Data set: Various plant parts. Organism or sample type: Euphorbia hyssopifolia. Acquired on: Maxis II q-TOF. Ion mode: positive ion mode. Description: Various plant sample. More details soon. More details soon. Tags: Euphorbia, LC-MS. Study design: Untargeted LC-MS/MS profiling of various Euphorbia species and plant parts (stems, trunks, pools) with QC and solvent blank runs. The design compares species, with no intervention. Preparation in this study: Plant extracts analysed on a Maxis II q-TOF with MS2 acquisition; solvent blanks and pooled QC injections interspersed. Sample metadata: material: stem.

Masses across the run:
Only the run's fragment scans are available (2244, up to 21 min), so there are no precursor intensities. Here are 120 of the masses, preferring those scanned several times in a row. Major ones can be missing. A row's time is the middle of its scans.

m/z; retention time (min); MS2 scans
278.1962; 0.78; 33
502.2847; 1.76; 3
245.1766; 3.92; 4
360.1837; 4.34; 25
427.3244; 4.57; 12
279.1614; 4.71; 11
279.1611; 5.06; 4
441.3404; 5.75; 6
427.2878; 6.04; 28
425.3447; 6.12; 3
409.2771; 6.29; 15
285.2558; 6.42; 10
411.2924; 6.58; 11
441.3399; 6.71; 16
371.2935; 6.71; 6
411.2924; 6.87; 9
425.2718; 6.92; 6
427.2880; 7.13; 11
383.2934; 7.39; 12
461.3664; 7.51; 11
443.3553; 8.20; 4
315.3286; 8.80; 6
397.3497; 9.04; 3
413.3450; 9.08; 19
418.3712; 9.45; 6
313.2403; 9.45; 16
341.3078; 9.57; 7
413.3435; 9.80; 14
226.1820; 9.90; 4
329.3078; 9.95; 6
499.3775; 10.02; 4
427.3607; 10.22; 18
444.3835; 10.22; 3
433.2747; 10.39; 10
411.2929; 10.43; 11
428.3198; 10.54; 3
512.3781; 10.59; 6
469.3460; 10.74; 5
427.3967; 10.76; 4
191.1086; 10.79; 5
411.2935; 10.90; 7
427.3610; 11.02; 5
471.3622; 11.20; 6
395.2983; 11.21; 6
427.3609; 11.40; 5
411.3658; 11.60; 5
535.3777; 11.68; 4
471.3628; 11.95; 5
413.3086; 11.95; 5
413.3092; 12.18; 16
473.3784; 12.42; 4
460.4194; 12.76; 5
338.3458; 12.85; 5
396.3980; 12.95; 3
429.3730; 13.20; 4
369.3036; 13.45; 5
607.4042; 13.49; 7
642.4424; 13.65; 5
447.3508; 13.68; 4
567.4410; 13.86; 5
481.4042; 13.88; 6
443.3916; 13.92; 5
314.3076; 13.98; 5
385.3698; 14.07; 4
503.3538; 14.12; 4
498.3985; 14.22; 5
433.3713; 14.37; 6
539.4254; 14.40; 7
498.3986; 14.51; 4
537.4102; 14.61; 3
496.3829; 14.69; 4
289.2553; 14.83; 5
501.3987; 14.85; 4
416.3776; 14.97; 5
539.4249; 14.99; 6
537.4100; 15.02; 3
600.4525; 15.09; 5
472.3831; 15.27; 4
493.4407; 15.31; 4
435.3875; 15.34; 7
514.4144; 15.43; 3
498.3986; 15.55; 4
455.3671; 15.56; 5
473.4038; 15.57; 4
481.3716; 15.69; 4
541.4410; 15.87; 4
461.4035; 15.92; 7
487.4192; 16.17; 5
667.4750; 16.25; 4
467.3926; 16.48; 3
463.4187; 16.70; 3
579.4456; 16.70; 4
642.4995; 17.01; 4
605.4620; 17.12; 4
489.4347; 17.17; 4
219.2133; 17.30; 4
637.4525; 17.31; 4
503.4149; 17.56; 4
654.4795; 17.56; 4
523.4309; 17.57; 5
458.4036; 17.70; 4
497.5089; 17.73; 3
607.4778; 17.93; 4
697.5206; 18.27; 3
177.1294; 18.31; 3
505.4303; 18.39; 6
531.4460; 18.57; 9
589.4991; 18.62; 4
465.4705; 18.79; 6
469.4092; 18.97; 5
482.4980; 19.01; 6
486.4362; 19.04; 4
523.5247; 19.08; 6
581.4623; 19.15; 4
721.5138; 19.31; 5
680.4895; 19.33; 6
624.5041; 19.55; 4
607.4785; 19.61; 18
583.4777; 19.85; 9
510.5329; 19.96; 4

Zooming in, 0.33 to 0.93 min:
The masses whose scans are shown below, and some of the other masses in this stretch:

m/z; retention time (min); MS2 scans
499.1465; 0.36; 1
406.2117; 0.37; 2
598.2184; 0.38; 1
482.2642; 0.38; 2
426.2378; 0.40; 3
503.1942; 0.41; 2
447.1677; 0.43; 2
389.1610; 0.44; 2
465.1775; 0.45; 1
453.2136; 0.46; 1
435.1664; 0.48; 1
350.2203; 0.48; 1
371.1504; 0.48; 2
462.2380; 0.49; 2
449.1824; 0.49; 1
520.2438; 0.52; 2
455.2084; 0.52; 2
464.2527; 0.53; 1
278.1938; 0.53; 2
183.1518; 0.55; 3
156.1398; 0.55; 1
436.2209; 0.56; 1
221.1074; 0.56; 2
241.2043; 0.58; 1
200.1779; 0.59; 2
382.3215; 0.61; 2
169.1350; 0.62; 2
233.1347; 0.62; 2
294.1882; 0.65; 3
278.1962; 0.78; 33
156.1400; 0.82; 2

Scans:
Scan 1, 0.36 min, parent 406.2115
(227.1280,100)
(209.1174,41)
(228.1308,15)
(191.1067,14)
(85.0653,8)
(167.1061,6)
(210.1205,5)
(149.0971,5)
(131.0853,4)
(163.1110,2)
[M+NH4]+ of C18H28O9; probably 12:4+3O fatty acyl hexoside, O=C(O)CC1CCC(=O)C1CC=CCCOC1OC(CO)C(O)C(O)C1O or a near isomer. Confidence 0.73.
Chance of each structure for C18H28O9 [M+NH4]+:
12:4+3O fatty acyl hexoside, O=C(O)CC1CCC(=O)C1CC=CCCOC1OC(CO)C(O)C(O)C1O: 34%
beta-Glucopyranosyl-11-hydroxyjasmonic acid, CC(C=CCC1C(=O)CCC1CC(=O)O)OC1OC(CO)C(O)C(O)C1O: 9%
O=C(O)CC1CCC(=O)C1CC=CCCOC1C(CO)OC(O)C(O)C1O: 6%
CC(C=CCC1C(=O)CCC1CC(=O)O)OC1(O)C(CO)OCC(O)C1O: 3%
other: 48%
Annotated peaks:
85.0653: C5H9O+
149.0971: C10H13O+
167.1061: C10H15O2+
191.1067: C12H15O2+
209.1174: C12H17O3+
227.1280: C12H19O4+

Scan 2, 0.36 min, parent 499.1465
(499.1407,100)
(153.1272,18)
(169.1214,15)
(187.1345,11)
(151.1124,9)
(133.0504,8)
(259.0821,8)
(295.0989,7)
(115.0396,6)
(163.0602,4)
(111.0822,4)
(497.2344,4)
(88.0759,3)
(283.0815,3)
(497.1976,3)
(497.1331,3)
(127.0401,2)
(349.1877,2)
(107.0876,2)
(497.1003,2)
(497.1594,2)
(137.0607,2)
Fragments with one fitting formula: 151.1124 C10H15O+, 137.0607 C8H9O2+, 115.0396 C5H7O3+, 88.0759 C4H10NO+.

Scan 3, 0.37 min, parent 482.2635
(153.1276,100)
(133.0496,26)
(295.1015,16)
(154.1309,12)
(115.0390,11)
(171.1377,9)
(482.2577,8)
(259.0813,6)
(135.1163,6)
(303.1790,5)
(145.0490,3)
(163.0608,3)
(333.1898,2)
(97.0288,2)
Likely formula C21H36O11 ([M+NH4]+, ion C21H40NO11+). Confidence 0.94.
Chance of each structure for C21H36O11 [M+NH4]+:
C=CC1(C)CCC(C(C)(C)OC2OC(COC3OCC(O)(CO)C3O)C(O)C(O)C2O)O1: 13%
CC1(C)C2CCC(O)(COC3OC(COC4OCC(O)(CO)C4O)C(O)C(O)C3O)C1C2: 4%
CC1(C)OC2(C)CCC1CC2OC1OC(COC2OCC(O)(CO)C2O)C(O)C(O)C1O: 4%
Linalool oxide D 3-[apiosyl-(1->6)-glucoside], C=CC1(C)CCC(OC2OC(COC3OCC(O)(CO)C3O)C(O)C(O)C2O)C(C)(C)O1: 4%
other: 75%
Annotated peaks:
115.0390: C5H7O3+
133.0496: C5H9O4+
135.1163: C10H15+
153.1276: C10H17O+
171.1377: C10H19O2+
259.0813: C11H15O7+
295.1015: C11H19O9+
482.2577: C21H40NO11+ (precursor)

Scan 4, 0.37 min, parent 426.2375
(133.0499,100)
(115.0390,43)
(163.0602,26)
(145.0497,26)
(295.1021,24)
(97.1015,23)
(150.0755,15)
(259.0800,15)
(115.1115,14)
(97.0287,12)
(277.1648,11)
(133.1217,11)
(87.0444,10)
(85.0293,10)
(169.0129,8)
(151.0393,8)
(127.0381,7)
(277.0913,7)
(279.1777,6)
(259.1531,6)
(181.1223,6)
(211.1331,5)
Likely formula C18H32O10 ([M+NH4]+, ion C18H36NO10+). Confidence 0.99.
Chance of each structure for C18H32O10 [M+NH4]+:
OCC1(O)COC(OCC2OC(OCC3CCCCC3)C(O)C(O)C2O)C1O: 15%
CCC=CCCCOC1OC(COC2OCC(O)(CO)C2O)C(O)C(O)C1O (in silico): 3%
other: 82%
Annotated peaks:
85.0293: C4H5O2+
87.0444: C4H7O2+
97.0287: C5H5O2+
97.1015: C7H13+
115.0390: C5H7O3+
115.1115: C7H15O+
133.0499: C5H9O4+
133.1217: C7H17O2+
145.0497: C6H9O4+
150.0755: C5H12NO4+
151.0393: C8H7O3+
163.0602: C6H11O5+
169.0129: C7H5O5+
181.1223: C11H17O2+
211.1331: C12H19O3+
259.1531: C13H23O5+
277.1648: C13H25O6+
295.1021: C11H19O9+

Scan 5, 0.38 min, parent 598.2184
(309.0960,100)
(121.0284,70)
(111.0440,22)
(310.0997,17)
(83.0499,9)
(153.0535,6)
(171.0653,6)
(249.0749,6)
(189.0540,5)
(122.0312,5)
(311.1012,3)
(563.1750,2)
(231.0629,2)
Likely formula C27H32O14 ([M+NH4]+, ion C27H36NO14+). Confidence 1.00.
Chance of each structure for C27H32O14 [M+NH4]+:
CC(=O)OC1C(OCC2OC(Oc3ccc(O)cc3)C(O)C(O)C2O)OC(C)C(OC(=O)c2ccc(O)cc2)C1O: 18%
other: 82%
Annotated peaks:
83.0499: C5H7O+
111.0440: C6H7O2+
121.0284: C7H5O2+
171.0653: C8H11O4+
189.0540: C11H9O3+
249.0749: C13H13O5+
309.0960: C15H17O7+

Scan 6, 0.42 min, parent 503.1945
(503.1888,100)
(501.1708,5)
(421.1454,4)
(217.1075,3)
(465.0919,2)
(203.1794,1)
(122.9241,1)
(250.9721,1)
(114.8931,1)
Elutes with scan 3, and the two masses fit one molecule, C21H36O11, as [M+NH4]+ there and [M+K]+ here. So this ion is probably C21H36KO11+.

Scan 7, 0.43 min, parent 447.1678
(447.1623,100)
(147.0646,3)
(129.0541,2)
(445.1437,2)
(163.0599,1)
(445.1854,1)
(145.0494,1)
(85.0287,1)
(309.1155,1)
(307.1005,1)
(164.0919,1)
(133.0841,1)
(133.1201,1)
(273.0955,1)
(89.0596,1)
Appears at about the same time as scan 4, and together they fit one molecule, C18H32O10, as [M+NH4]+ there and [M+K]+ here. The ion is then C18H32KO10+.
Annotated peaks:
85.0287: C4H5O2+
89.0596: C4H9O2+
129.0541: C6H9O3+
145.0494: C6H9O4+
147.0646: C6H11O4+
163.0599: C6H11O5+
447.1623: C18H32KO10+ (precursor)

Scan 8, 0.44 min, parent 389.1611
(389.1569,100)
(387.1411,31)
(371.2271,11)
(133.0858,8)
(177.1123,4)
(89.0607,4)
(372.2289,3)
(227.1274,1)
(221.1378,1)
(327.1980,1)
Likely formula C19H26O7 ([M+Na]+, ion C19H26NaO7+).

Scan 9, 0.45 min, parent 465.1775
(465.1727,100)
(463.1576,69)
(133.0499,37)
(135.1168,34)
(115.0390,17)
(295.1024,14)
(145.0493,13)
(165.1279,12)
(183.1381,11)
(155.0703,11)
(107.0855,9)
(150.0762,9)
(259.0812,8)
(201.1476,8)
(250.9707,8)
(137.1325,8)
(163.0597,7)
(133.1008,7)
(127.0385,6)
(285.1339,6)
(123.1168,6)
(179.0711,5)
Fragments with one fitting formula: 165.1279 C11H17O+, 137.1325 C10H17+, 135.1168 C10H15+, 133.1008 C10H13+, 123.1168 C9H15+, 115.0390 C5H7O3+, 107.0855 C8H11+.

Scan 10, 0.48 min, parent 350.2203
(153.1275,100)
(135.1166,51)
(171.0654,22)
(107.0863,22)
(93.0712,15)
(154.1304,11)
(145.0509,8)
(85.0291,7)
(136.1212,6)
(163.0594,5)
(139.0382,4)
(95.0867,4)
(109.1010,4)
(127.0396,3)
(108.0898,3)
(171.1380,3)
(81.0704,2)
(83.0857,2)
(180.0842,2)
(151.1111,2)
Likely formula C16H28O7 ([M+NH4]+, ion C16H32NO7+). Confidence 0.94.
Annotated peaks:
85.0291: C4H5O2+
107.0863: C8H11+
109.1010: C8H13+
135.1166: C10H15+
139.0382: C7H7O3+
153.1275: C10H17O+
163.0594: C6H11O5+
171.0654: C8H11O4+

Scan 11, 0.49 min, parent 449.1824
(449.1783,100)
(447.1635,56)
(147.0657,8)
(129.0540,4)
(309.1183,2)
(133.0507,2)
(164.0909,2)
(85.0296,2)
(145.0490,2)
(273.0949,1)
Best ion formula, uncertain: C21H30NaO9+.

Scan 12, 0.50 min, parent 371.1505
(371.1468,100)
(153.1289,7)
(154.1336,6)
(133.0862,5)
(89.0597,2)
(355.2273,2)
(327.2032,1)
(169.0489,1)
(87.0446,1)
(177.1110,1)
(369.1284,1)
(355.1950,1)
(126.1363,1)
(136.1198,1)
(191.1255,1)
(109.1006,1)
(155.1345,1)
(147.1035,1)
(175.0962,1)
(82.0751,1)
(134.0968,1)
Comes out with scan 10, and the two masses fit one molecule, C16H28O7, as [M+NH4]+ there and [M+K]+ here. That would make the ion C16H28KO7+.

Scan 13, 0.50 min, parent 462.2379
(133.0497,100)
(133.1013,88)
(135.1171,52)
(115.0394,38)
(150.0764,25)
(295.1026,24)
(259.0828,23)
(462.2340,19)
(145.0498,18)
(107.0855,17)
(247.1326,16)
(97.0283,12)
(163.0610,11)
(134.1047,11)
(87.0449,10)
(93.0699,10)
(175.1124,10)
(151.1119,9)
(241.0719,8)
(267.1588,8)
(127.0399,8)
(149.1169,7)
Ion formula C21H36NO10+; adduct and structure open. Confidence 1.00.
Annotated peaks:
87.0449: C4H7O2+
93.0699: C7H9+
97.0283: C5H5O2+
107.0855: C8H11+
115.0394: C5H7O3+
127.0399: C6H7O3+
133.0497: C5H9O4+
133.1013: C10H13+
135.1171: C10H15+
145.0498: C6H9O4+
150.0764: C5H12NO4+
151.1119: C10H15O+
163.0610: C6H11O5+
175.1124: C12H15O+
241.0719: C11H13O6+
247.1326: C15H19O3+
259.0828: C11H15O7+
267.1588: C15H23O4+
295.1026: C11H19O9+
462.2340: C21H36NO10+ (precursor)

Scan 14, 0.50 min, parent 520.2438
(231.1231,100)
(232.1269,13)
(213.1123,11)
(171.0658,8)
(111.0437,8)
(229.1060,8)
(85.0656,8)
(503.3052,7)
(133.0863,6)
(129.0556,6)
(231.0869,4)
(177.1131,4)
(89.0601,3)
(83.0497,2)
Fragments with one fitting formula: 133.0863 C6H13O3+, 85.0656 C5H9O+.

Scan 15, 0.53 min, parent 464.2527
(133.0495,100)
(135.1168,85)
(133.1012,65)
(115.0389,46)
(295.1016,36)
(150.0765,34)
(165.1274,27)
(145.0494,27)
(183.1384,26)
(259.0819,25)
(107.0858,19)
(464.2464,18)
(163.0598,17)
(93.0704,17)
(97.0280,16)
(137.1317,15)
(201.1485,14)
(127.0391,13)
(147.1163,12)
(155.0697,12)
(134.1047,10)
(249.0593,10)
Ion formula C21H38NO10+; adduct and structure open. Confidence 1.00.
Annotated peaks:
93.0704: C7H9+
97.0280: C5H5O2+
107.0858: C8H11+
115.0389: C5H7O3+
127.0391: C6H7O3+
133.0495: C5H9O4+
133.1012: C10H13+
135.1168: C10H15+
137.1317: C10H17+
145.0494: C6H9O4+
150.0765: C5H12NO4+
155.0697: C8H11O3+
163.0598: C6H11O5+
165.1274: C11H17O+
183.1384: C11H19O2+
201.1485: C11H21O3+
259.0819: C11H15O7+
295.1016: C11H19O9+
464.2464: C21H38NO10+ (precursor)

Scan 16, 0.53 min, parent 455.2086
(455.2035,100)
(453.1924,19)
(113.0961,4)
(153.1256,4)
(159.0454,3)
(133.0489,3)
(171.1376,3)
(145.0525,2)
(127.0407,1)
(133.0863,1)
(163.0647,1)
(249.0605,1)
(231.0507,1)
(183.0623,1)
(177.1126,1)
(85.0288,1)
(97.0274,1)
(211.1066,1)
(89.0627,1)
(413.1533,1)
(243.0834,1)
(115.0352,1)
Fragments with one fitting formula: 133.0863 C6H13O3+, 113.0961 C7H13O+.

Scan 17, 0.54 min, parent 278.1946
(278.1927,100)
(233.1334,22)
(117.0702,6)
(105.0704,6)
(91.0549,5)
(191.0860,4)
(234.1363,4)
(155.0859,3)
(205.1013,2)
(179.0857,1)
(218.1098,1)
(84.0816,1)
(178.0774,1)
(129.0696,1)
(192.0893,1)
Fragments with one fitting formula: 117.0702 C9H9+, 105.0704 C8H9+, 91.0549 C7H7+. Possible markers: 91.0549 (benzyl or tropylium).

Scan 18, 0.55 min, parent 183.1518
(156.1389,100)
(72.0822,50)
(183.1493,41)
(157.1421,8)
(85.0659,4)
Likely formula C10H18N2O ([M+H]+, ion C10H19N2O+). This scan alone may not settle the call. Confidence 0.88.
Chance of each structure:
N-(1-cyano-2-methylpropyl)-3-methylbutanamide, CC(C)CC(=O)NC(C#N)C(C)C as [M+H]+: 7%
Valrocemide, CCCC(CCC)C(=O)NCC(N)=O as [M+H-H2O]+: 3%
N-(1-cyano-2-methylpropyl)-2,2-dimethylpropanamide, CC(C)C(C#N)NC(=O)C(C)(C)C as [M+H]+: 3%
other: 87%
Annotated peaks:
156.1389: C9H18NO+ loss of HCN
183.1493: C10H19N2O+ (precursor)

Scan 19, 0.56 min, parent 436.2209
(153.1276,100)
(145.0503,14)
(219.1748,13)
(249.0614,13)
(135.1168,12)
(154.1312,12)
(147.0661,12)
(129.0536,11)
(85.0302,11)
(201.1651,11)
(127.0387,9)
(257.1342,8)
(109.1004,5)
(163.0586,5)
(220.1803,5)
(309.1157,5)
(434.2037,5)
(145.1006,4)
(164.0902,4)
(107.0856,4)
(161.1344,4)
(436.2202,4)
Likely formula C19H30O10 ([M+NH4]+, ion C19H34NO10+). Confidence 0.81.
Chance of each structure for C19H30O10 [M+NH4]+:
CC(C)C1=CC(OC2OC(COC(=O)CC(=O)O)C(O)C(O)C2O)C(C)(O)CC1: 5%
CC(C)C1=C(OC2OC(COC(=O)CC(=O)O)C(O)C(O)C2O)CC(C)(O)CC1: 5%
other: 90%
Annotated peaks:
109.1004: C8H13+
127.0387: C6H7O3+
135.1168: C10H15+
145.0503: C6H9O4+
145.1006: C11H13+
147.0661: C6H11O4+
153.1276: C10H17O+
219.1748: C15H23O+
249.0614: C9H13O8+
436.2202: C19H34NO10+ (precursor)

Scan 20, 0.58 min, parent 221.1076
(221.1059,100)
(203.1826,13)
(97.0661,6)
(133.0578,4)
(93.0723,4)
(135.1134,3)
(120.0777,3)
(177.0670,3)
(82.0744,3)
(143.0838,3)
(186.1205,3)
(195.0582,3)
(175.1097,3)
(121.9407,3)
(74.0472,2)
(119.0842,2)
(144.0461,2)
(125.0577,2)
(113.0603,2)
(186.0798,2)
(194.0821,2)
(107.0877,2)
Fragments with one fitting formula: 135.1134 C5H15N2O2+, 113.0603 C6H9O2+.

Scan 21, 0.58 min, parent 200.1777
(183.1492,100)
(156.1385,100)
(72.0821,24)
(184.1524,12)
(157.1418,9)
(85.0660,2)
Ion formula C10H22N3O+; adduct and structure open. Confidence 1.00.
Chance of each structure for C10H18N2O [M+NH4]+:
N-(1-cyano-2-methylpropyl)-2,2-dimethylpropanamide, CC(C)C(C#N)NC(=O)C(C)(C)C: 16%
N-(2-cyanobutan-2-yl)-2,2-dimethylpropanamide, CCC(C)(C#N)NC(=O)C(C)(C)C: 10%
N-(1-cyanobutyl)-2,2-dimethylpropanamide, CCCC(C#N)NC(=O)C(C)(C)C: 6%
N-(1-cyano-2-methylpropyl)-3-methylbutanamide, CC(C)CC(=O)NC(C#N)C(C)C: 5%
other: 63%
Annotated peaks:
156.1385: C9H18NO+ loss of CH4N2
183.1492: C10H19N2O+ loss of NH3

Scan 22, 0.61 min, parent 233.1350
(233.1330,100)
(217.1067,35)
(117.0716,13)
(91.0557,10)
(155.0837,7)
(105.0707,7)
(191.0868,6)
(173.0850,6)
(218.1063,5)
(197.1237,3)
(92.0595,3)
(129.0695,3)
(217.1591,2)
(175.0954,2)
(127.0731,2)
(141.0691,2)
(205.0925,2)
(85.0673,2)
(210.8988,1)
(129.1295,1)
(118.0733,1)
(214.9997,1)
Ion formula C18H17+; adduct and structure open. This scan alone may not settle the call.

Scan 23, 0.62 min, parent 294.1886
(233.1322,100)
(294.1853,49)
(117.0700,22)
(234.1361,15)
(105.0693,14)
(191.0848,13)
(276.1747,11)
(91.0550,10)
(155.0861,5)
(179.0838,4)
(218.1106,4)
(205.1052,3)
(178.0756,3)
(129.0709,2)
Likely Amitriptylinoxide, C[N+](C)([O-])CCC=C1c2ccccc2CCc2ccccc21 (C20H23NO, [M+H]+). Confidence 0.82.
Chance of each structure for C20H23NO [M+H]+:
Amitriptylinoxide, C[N+](C)([O-])CCC=C1c2ccccc2CCc2ccccc21: 82%
other: 18%
Annotated peaks:
91.0550: C7H7+ benzyl/tropylium
105.0693: C8H9+
117.0700: C9H9+
155.0861: C12H11+
191.0848: C15H11+
233.1322: C18H17+ loss of C2H7NO
276.1747: C20H22N+ loss of H2O
294.1853: C20H24NO+ (precursor)

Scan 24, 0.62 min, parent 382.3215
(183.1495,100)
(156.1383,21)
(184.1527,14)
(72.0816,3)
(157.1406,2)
No annotation.

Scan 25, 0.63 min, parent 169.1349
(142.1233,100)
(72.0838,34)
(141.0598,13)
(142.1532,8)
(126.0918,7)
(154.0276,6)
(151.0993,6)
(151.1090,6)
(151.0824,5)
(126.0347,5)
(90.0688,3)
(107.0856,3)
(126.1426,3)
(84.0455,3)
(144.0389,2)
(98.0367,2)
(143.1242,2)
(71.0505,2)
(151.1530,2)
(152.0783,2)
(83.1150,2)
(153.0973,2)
Likely formula C9H16N2O ([M+H]+, ion C9H17N2O+). Confidence 0.78.
Annotated peaks:
126.0918: C7H12NO+ loss of C2H5N
142.1233: C8H16NO+ loss of HCN

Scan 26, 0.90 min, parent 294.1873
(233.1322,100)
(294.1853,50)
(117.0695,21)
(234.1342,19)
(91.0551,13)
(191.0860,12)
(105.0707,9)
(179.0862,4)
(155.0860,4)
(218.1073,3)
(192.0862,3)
Ion formula C20H24NO+; adduct and structure open. Confidence 1.00.
Annotated peaks:
91.0551: C7H7+
105.0707: C8H9+
117.0695: C9H9+
191.0860: C15H11+
233.1322: C18H17+ loss of C2H7NO
294.1853: C20H24NO+ (precursor)

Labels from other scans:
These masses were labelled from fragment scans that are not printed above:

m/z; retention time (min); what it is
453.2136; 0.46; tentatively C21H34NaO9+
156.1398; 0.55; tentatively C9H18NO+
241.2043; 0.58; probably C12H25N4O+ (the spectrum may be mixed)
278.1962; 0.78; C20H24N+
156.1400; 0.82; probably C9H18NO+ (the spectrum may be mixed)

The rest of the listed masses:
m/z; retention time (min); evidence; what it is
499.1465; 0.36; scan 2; unknown
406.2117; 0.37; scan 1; likely 12:4+3O fatty acyl hexoside or an isomer, C18H28O9 [M+NH4]+
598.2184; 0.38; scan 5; probably C27H32O14 [M+NH4]+
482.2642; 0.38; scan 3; probably C21H36O11 [M+NH4]+
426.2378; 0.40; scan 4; probably C18H32O10 [M+NH4]+
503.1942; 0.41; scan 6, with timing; probably [M+K]+ of the molecule that gives 482.2642 (C21H36O11)
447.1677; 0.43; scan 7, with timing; probably [M+K]+ of the molecule that gives 426.2378 (C18H32O10)
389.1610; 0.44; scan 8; probably C19H26O7 [M+Na]+
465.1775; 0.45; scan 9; unknown
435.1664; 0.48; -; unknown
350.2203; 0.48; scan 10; probably C16H28O7 [M+NH4]+
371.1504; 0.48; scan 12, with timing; probably [M+K]+ of the molecule that gives 350.2203 (C16H28O7)
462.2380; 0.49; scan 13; C21H36NO10+
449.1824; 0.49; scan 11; tentatively C21H30NaO9+
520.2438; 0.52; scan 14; unknown
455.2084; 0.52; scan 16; unknown
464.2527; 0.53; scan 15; C21H38NO10+
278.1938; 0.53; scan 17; unknown
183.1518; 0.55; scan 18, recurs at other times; probably C10H18N2O [M+H]+ (perhaps background, or a peak's tail)
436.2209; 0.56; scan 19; probably C19H30O10 [M+NH4]+
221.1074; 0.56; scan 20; unknown
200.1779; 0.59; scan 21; C10H22N3O+
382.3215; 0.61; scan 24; unknown
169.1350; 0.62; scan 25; probably C9H16N2O [M+H]+
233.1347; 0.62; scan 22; probably C18H17+
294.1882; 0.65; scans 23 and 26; likely Amitriptylinoxide, C20H23NO [M+H]+

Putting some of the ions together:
- At 0.38 min, 2 masses probably come from one molecule, C21H36O11: 482.2642 [M+NH4]+ and 503.1942 [M+K]+.
- At 0.40 min, 2 masses probably come from one molecule, C18H32O10: 426.2378 [M+NH4]+ and 447.1677 [M+K]+.
- At 0.48 min, 2 masses probably come from one molecule, C16H28O7: 350.2203 [M+NH4]+ and 371.1504 [M+K]+.